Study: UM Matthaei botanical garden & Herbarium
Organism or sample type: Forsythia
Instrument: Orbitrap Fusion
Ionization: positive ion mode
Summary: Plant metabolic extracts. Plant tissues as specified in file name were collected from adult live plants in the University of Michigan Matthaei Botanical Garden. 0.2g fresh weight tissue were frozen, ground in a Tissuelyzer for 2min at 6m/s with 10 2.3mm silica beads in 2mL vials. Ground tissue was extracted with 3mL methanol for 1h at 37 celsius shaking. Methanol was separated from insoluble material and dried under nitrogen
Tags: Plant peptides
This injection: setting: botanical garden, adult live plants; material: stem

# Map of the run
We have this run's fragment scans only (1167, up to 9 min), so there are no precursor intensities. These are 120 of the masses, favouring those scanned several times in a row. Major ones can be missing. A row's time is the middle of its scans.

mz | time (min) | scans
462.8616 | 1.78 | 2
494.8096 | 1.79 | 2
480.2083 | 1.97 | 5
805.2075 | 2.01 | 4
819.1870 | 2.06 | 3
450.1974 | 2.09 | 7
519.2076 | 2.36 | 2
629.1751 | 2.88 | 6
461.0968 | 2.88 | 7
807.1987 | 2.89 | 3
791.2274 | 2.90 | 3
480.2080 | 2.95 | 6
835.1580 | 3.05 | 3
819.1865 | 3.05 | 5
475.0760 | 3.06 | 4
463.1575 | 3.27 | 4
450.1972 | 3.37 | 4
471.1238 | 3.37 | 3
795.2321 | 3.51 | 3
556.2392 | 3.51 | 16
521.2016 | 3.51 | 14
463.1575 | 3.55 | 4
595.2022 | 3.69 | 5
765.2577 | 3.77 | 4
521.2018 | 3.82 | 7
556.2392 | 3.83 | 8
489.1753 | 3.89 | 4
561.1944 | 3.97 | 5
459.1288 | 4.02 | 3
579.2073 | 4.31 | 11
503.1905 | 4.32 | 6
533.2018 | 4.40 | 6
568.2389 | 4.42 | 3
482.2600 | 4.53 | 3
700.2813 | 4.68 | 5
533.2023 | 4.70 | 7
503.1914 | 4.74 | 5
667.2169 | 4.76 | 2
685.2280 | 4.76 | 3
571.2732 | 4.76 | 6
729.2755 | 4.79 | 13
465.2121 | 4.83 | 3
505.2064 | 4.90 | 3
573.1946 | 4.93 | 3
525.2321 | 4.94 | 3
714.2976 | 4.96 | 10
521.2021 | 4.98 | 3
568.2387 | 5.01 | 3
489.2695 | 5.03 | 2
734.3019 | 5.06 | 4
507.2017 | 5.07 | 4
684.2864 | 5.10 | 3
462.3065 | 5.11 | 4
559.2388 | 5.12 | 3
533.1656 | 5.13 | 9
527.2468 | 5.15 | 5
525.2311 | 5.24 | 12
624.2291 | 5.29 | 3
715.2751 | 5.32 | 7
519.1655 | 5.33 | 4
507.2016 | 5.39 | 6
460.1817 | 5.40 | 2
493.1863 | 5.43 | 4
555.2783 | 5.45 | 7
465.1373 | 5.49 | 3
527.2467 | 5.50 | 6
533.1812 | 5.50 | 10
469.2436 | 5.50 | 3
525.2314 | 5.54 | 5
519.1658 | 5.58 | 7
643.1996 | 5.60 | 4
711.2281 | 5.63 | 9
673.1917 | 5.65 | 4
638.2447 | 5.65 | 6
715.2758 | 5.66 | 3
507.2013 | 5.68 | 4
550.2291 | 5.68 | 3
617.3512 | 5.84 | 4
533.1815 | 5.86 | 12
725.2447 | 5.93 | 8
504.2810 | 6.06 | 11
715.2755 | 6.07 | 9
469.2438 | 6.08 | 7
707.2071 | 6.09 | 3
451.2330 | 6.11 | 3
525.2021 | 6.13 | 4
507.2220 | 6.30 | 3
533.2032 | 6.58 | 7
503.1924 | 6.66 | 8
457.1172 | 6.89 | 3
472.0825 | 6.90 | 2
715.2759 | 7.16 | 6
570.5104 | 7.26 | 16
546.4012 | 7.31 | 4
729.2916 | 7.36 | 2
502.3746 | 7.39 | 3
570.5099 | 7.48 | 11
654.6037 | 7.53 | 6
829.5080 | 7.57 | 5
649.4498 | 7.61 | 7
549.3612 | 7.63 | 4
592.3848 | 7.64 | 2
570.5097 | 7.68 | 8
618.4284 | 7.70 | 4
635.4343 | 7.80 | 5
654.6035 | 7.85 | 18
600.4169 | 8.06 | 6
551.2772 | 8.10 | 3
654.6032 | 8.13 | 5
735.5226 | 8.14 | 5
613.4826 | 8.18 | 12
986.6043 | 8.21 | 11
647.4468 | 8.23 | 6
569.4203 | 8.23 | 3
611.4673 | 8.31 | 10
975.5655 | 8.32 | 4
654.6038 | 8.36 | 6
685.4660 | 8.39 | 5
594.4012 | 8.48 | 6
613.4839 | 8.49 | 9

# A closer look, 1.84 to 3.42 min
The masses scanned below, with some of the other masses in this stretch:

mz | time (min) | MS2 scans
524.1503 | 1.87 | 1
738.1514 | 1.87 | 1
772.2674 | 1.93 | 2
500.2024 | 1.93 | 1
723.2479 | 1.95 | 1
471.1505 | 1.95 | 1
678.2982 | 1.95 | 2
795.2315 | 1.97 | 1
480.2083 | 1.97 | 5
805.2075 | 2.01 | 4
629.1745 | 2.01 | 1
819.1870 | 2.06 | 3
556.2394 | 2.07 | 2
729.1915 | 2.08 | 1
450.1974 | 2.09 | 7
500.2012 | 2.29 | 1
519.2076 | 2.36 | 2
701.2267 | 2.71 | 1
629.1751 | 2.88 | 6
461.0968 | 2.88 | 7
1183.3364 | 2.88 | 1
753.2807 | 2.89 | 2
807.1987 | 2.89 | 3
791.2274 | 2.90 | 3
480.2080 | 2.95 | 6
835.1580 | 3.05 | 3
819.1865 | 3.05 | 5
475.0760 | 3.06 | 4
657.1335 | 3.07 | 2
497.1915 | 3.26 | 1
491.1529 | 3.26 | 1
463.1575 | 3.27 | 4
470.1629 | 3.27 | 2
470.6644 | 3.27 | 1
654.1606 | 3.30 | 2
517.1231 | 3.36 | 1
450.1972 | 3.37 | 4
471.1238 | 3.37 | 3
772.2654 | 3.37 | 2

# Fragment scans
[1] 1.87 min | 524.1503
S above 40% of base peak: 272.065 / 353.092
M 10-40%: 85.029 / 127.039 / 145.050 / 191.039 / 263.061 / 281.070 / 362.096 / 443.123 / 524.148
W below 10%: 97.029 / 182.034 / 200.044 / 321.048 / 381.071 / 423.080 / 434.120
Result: Precursor loses C6H10O5 to 362.096. Low-mass fragments fit 85.029 C4H5O2+. No formula scored well. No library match.

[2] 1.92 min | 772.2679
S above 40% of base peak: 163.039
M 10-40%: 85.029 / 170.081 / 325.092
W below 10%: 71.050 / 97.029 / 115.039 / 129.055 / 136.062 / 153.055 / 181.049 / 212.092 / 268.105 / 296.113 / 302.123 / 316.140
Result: Ion formula C34H46NO19+; adduct and structure open.
Assigned peaks: m/z 71.050 C4H7O+ | m/z 85.029 C4H5O2+ | m/z 97.029 C5H5O2+ | m/z 129.055 C6H9O3+ | m/z 153.055 C8H9O3+ | m/z 163.039 C9H7O3+ | m/z 170.081 C8H12NO3+ | m/z 316.140 C14H22NO7+ | m/z 325.092 C15H17O8+

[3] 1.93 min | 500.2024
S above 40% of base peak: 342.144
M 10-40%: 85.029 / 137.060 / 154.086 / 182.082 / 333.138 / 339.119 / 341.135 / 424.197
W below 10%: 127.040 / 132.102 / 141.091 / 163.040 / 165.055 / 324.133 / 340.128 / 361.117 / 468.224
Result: Low-mass fragments fit 154.086 C8H12NO2+, 132.102 C6H14NO2+, 127.040 C6H7O3+, 85.029 C4H5O2+. Formula candidates: C25H30N3O8+ 0.17. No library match.

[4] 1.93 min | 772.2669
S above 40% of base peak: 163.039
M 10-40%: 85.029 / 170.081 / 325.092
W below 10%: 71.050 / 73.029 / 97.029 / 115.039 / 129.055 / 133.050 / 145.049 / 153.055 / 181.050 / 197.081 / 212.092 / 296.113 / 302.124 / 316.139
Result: Ion formula C34H46NO19+; adduct and structure open.
Assigned peaks: m/z 71.050 C4H7O+ | m/z 85.029 C4H5O2+ | m/z 97.029 C5H5O2+ | m/z 129.055 C6H9O3+ | m/z 153.055 C8H9O3+ | m/z 163.039 C9H7O3+ | m/z 170.081 C8H12NO3+ | m/z 181.050 C9H9O4+ | m/z 197.081 C10H13O4+ | m/z 302.124 C13H20NO7+ | m/z 316.139 C14H22NO7+ | m/z 325.092 C15H17O8+

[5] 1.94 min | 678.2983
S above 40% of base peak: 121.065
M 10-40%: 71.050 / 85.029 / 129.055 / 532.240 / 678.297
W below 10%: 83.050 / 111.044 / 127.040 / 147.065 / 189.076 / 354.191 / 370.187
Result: Precursor loses C6H10O4 to 532.240. Formula candidates: C30H48NO16+ 0.62. The first would be C30H44O16 as [M+NH4]+. Under C30H48NO16+: fragment formulas: 532.240 C24H38NO12+, 189.076 C8H13O5+, 147.065 C6H11O4+, 129.055 C6H9O3+, 121.065 C8H9O+, 111.044 C6H7O2+, 85.029 C4H5O2+, 83.050 C5H7O+, 71.050 C4H7O+. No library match.

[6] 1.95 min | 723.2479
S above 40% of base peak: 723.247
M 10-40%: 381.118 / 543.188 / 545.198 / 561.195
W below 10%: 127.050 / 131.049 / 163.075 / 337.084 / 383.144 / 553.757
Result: Ion C32H44NaO17+, likely [M+Na]+ of C32H44O17; structure open.
Assigned peaks: m/z 131.049 C9H7O+ | m/z 163.075 C10H11O2+ | m/z 383.144 C29H19O+ | m/z 543.188 C19H36NaO16+ (loss of C13H8O) | m/z 545.198 C26H34NaO11+ (loss of C6H10O6) | m/z 561.195 C26H34NaO12+ (loss of C6H10O5) | m/z 723.247 precursor

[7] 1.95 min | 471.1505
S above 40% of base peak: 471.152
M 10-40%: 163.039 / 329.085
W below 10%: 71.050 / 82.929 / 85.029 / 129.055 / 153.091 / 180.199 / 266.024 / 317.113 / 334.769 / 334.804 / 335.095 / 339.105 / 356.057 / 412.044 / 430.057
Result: Ion formula C21H27O12+; adduct and structure open. A better scan would help confirm this.

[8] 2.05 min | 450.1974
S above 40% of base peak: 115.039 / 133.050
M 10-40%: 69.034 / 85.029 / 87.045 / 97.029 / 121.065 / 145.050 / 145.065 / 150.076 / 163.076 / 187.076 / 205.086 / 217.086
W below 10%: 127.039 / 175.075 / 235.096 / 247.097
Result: Ion formula C19H32NO11+; adduct and structure open.
Assigned peaks: m/z 69.034 C4H5O+ | m/z 85.029 C4H5O2+ | m/z 87.045 C4H7O2+ | m/z 97.029 C5H5O2+ | m/z 115.039 C5H7O3+ | m/z 121.065 C8H9O+ | m/z 127.039 C6H7O3+ | m/z 133.050 C5H9O4+ | m/z 145.050 C6H9O4+ | m/z 145.065 C10H9O+ | m/z 150.076 C5H12NO4+ | m/z 163.076 C10H11O2+ | m/z 175.075 C11H11O2+ | m/z 187.076 C12H11O2+ | m/z 205.086 C12H13O3+ | m/z 217.086 C13H13O3+ | m/z 235.096 C13H15O4+ | m/z 247.097 C14H15O4+

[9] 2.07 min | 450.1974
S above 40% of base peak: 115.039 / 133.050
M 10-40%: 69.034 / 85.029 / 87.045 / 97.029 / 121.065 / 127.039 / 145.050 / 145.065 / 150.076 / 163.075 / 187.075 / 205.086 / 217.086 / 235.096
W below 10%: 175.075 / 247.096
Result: [M+NH4]+, C19H28O11, C1(OCCc2ccc(O)cc2)OC(COC2OCC(O)(CO)C2O)C(O)C(O)C1O, osmanthuside H [level 2] Ambiguous: Darendoside A (OCC1OC(OCCc2ccc(O)cc2)C(OC2OCC(O)(CO)C2O)C(O)C1O) fits too.
Assigned peaks: m/z 69.034 C4H5O+ | m/z 85.029 C4H5O2+ | m/z 87.045 C4H7O2+ | m/z 97.029 C5H5O2+ | m/z 115.039 C5H7O3+ | m/z 121.065 C8H9O+ | m/z 127.039 C6H7O3+ | m/z 133.050 C5H9O4+ | m/z 145.050 C6H9O4+ | m/z 145.065 C10H9O+ | m/z 150.076 C5H12NO4+ | m/z 163.075 C10H11O2+ | m/z 175.075 C11H11O2+ | m/z 187.075 C12H11O2+ | m/z 205.086 C12H13O3+ | m/z 217.086 C13H13O3+ | m/z 235.096 C13H15O4+ | m/z 247.096 C14H15O4+

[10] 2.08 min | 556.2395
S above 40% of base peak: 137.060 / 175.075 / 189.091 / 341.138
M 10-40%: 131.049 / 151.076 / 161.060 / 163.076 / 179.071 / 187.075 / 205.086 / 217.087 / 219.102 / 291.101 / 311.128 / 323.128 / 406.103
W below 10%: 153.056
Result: Level 3: C26H34O12 | [M+NH4]+ | COc1cc(C(O)C2COC(c3ccc(OC4OC(CO)C(O)C(O)C4O)c(OC)c3)C2CO)ccc1O or isomer Alternative with the same formula: olivil 4-O-glucopyranoside (COc1cc(CC2(O)COC(c3ccc(OC4OC(CO)C(O)C(O)C4O)c(OC)c3)C2CO)ccc1O). Class: Lignans, neolignans and related compounds > Lignan glycosides.
Assigned peaks: m/z 137.060 C8H9O2+ | m/z 153.056 C8H9O3+ | m/z 163.076 C10H11O2+ | m/z 175.075 C11H11O2+ | m/z 187.075 C12H11O2+ | m/z 189.091 C12H13O2+ | m/z 205.086 C12H13O3+ | m/z 217.087 C13H13O3+ | m/z 291.101 C19H15O3+

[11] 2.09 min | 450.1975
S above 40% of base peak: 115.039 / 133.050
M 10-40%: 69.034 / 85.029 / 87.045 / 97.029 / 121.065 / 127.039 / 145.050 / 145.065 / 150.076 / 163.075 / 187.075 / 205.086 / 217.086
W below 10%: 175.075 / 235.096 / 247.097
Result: [M+NH4]+ of osmanthuside H (C19H28O11); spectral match. OCC1(O)COC(OCC2OC(OCCc3ccc(O)cc3)C(O)C(O)C2O)C1O The isomer Darendoside A (OCC1OC(OCCc2ccc(O)cc2)C(OC2OCC(O)(CO)C2O)C(O)C1O) fits about as well.
Assigned peaks: m/z 69.034 C4H5O+ | m/z 85.029 C4H5O2+ | m/z 87.045 C4H7O2+ | m/z 97.029 C5H5O2+ | m/z 115.039 C5H7O3+ | m/z 121.065 C8H9O+ | m/z 127.039 C6H7O3+ | m/z 133.050 C5H9O4+ | m/z 145.050 C6H9O4+ | m/z 145.065 C10H9O+ | m/z 150.076 C5H12NO4+ | m/z 163.075 C10H11O2+ | m/z 175.075 C11H11O2+ | m/z 187.075 C12H11O2+ | m/z 205.086 C12H13O3+ | m/z 217.086 C13H13O3+ | m/z 235.096 C13H15O4+ | m/z 247.097 C14H15O4+

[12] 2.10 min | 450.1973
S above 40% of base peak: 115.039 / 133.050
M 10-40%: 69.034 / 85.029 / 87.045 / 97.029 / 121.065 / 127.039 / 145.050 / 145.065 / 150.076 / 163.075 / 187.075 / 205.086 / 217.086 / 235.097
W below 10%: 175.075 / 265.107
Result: Ion formula C19H32NO11+; adduct and structure open. Likely class: Phenols.
Assigned peaks: m/z 69.034 C4H5O+ | m/z 85.029 C4H5O2+ | m/z 87.045 C4H7O2+ | m/z 97.029 C5H5O2+ | m/z 115.039 C5H7O3+ | m/z 121.065 C8H9O+ | m/z 127.039 C6H7O3+ | m/z 133.050 C5H9O4+ | m/z 145.050 C6H9O4+ | m/z 145.065 C10H9O+ | m/z 150.076 C5H12NO4+ | m/z 163.075 C10H11O2+ | m/z 175.075 C11H11O2+ | m/z 187.075 C12H11O2+ | m/z 205.086 C12H13O3+ | m/z 217.086 C13H13O3+ | m/z 235.097 C13H15O4+

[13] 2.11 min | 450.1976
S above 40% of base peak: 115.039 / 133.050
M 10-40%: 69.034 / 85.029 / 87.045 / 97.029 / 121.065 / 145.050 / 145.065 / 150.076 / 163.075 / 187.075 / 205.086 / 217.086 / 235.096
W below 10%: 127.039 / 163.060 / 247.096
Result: osmanthuside H, OCC1(O)COC(OCC2OC(OCCc3ccc(O)cc3)C(O)C(O)C2O)C1O or a close isomer (C19H28O11, [M+NH4]+). Likely class: Phenols.
Assigned peaks: m/z 69.034 C4H5O+ | m/z 85.029 C4H5O2+ | m/z 87.045 C4H7O2+ | m/z 97.029 C5H5O2+ | m/z 115.039 C5H7O3+ | m/z 121.065 C8H9O+ | m/z 127.039 C6H7O3+ | m/z 133.050 C5H9O4+ | m/z 145.050 C6H9O4+ | m/z 145.065 C10H9O+ | m/z 150.076 C5H12NO4+ | m/z 163.060 C6H11O5+ | m/z 163.075 C10H11O2+ | m/z 187.075 C12H11O2+ | m/z 205.086 C12H13O3+ | m/z 217.086 C13H13O3+ | m/z 235.096 C13H15O4+ | m/z 247.096 C14H15O4+

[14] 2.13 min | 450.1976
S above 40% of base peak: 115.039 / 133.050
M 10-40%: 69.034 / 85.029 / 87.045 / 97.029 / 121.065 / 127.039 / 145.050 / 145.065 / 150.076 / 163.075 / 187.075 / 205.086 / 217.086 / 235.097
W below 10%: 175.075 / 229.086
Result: [M+NH4]+ of osmanthuside H (C19H28O11); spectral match. C1(O)C(OCC2OC(OCCc3ccc(O)cc3)C(O)C(O)C2O)OCC1(O)CO The spectrum does not separate it from Darendoside A (OCC1OC(OCCc2ccc(O)cc2)C(OC2OCC(O)(CO)C2O)C(O)C1O).
Assigned peaks: m/z 69.034 C4H5O+ | m/z 85.029 C4H5O2+ | m/z 87.045 C4H7O2+ | m/z 97.029 C5H5O2+ | m/z 115.039 C5H7O3+ | m/z 121.065 C8H9O+ | m/z 127.039 C6H7O3+ | m/z 133.050 C5H9O4+ | m/z 145.050 C6H9O4+ | m/z 145.065 C10H9O+ | m/z 150.076 C5H12NO4+ | m/z 163.075 C10H11O2+ | m/z 175.075 C11H11O2+ | m/z 187.075 C12H11O2+ | m/z 205.086 C12H13O3+ | m/z 217.086 C13H13O3+ | m/z 229.086 C14H13O3+ | m/z 235.097 C13H15O4+

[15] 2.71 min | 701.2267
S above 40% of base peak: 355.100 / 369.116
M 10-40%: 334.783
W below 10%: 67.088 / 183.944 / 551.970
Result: Formula candidates: C34H39FN2O11P+ 0.77; C29H42NaO18+ 0.21. The first would be C34H38FN2O11P as [M+H]+. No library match.

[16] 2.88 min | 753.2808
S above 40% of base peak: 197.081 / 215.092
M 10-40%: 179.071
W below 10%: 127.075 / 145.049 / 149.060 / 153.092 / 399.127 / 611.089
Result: Ion formula C32H49O20+; adduct and structure open.
Assigned peaks: m/z 153.092 C9H13O2+ | m/z 179.071 C10H11O3+ | m/z 197.081 C10H13O4+ | m/z 215.092 C10H15O5+

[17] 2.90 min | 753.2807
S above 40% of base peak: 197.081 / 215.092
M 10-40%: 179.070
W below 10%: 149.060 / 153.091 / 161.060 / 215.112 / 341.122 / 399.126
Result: Ion formula C32H49O20+; adduct and structure open.
Assigned peaks: m/z 149.060 C9H9O2+ | m/z 153.091 C9H13O2+ | m/z 161.060 C10H9O2+ | m/z 179.070 C10H11O3+ | m/z 197.081 C10H13O4+ | m/z 215.092 C10H15O5+ | m/z 341.122 C16H21O8+

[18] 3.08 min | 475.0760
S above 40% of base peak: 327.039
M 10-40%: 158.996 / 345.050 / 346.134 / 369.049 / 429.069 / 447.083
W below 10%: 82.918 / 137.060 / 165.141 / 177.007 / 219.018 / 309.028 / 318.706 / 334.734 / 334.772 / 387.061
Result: Precursor loses CO to 447.083, CH2O2 to 429.069. No formula scored well. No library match.

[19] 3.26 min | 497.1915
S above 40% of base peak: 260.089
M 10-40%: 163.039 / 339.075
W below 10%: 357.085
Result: Best ion formula, uncertain: C26H29N2O8+. This ion alone may not settle the call.
Assigned peaks: m/z 163.039 C9H7O3+ | m/z 260.089 C11H16O7+• | m/z 339.075 C18H13NO6+•

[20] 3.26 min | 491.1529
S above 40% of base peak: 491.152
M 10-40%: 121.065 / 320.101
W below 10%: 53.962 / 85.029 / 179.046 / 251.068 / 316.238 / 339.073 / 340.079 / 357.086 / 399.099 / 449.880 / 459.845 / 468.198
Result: Low-mass fragments fit 121.065 C8H9O+, 85.029 C4H5O2+. No formula scored well. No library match.

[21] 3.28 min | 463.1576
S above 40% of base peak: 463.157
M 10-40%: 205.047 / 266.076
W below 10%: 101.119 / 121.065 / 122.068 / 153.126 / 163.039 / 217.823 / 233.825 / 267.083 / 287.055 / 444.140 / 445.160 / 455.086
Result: [M+Na]+ of C21H28O10; best candidate, uncertain: COc1cc(C(O)C(CO)Oc2c(OC)cc(C(O)C(O)CO)cc2OC)ccc1O.
Assigned peaks: m/z 121.065 C8H9O+ | m/z 153.126 C8H18NaO+ | m/z 163.039 C9H7O3+ | m/z 205.047 C9H10NaO4+ | m/z 266.076 C11H15NaO6+• | m/z 463.157 precursor
Ranked candidates for C21H28O10 [M+Na]+: COc1cc(C(O)C(CO)Oc2c(OC)cc(C(O)C(O)CO)cc2OC)ccc1O 56% | none of these 44%

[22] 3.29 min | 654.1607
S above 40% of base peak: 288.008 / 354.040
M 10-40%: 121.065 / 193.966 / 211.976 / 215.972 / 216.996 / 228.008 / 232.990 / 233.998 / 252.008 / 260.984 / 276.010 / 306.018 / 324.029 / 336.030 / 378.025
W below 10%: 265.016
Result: Low-mass fragments fit 121.065 C8H9O+. Formula candidates: C27H32N3O14S+ 0.21. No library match.

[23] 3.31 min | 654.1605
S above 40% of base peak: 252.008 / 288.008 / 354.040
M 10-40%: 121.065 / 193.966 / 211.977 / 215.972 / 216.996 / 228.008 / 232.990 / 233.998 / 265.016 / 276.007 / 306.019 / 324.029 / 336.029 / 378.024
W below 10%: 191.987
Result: Low-mass fragments fit 121.065 C8H9O+. Formula candidates: C27H32N3O14S+ 0.27. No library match.

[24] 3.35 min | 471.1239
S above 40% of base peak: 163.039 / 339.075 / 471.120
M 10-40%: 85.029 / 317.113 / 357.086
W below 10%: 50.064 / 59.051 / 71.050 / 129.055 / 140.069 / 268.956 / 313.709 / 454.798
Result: Low-mass fragments fit 129.055 C6H9O3+, 85.029 C4H5O2+, 71.050 C4H7O+. No formula scored well. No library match.

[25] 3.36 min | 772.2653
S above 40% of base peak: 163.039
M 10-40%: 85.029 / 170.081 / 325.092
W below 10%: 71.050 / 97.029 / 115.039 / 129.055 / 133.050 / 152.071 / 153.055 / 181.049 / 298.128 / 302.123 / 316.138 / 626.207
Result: Ion C34H46NO19+, likely [M+H]+ of C34H45NO19; structure open.
Assigned peaks: m/z 71.050 C4H7O+ | m/z 85.029 C4H5O2+ | m/z 115.039 C5H7O3+ | m/z 129.055 C6H9O3+ | m/z 153.055 C8H9O3+ | m/z 163.039 C9H7O3+ | m/z 170.081 C8H12NO3+ | m/z 302.123 C13H20NO7+ | m/z 325.092 C15H17O8+

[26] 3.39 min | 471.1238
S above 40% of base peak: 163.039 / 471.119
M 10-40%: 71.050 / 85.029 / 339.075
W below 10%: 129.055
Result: Low-mass fragments fit 85.029 C4H5O2+, 71.050 C4H7O+. Formula candidates: C19H23N2O12+ 0.35. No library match.

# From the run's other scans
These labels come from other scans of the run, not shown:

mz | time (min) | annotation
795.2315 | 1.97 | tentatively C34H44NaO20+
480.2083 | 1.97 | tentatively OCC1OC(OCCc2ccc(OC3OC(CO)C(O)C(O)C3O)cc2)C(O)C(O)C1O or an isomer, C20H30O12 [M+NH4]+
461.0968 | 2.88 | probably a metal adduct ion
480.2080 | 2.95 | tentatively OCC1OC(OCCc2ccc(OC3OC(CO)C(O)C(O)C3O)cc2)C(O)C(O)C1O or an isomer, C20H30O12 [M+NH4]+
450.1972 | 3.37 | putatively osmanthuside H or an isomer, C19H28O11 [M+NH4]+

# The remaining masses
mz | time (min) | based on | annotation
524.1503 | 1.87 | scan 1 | not assigned
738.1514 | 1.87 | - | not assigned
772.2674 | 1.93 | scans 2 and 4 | C34H46NO19+
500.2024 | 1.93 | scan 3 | not assigned
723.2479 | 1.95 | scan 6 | probably C32H44O17 [M+Na]+
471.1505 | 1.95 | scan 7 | probably C21H27O12+
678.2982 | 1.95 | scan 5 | not assigned
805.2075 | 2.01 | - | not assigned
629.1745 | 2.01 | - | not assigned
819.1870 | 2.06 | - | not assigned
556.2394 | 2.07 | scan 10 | tentatively COc1cc(C(O)C2COC(c3ccc(OC4OC(CO)C(O)C(O)C4O)c(OC)c3)C2CO)ccc1O or an isomer, C26H34O12 [M+NH4]+
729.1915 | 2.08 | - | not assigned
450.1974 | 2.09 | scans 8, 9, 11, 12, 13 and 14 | putatively osmanthuside H or an isomer, C19H28O11 [M+NH4]+
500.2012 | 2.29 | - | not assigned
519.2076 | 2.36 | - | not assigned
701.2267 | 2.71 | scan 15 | not assigned
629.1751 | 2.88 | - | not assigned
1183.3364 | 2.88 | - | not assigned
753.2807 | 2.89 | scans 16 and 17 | C32H49O20+
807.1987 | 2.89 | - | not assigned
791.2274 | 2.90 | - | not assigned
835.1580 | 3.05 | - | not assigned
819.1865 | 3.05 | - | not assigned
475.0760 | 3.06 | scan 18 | not assigned
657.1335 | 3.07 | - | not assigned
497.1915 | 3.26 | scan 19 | tentatively C26H29N2O8+
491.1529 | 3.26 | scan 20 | not assigned
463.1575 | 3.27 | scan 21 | tentatively COc1cc(C(O)C(CO)Oc2c(OC)cc(C(O)C(O)CO)cc2OC)ccc1O, C21H28O10 [M+Na]+
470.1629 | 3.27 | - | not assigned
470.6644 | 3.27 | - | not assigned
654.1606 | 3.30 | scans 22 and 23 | not assigned
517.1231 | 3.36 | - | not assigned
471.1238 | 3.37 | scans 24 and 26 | not assigned
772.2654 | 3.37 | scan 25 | probably C34H45NO19 [M+H]+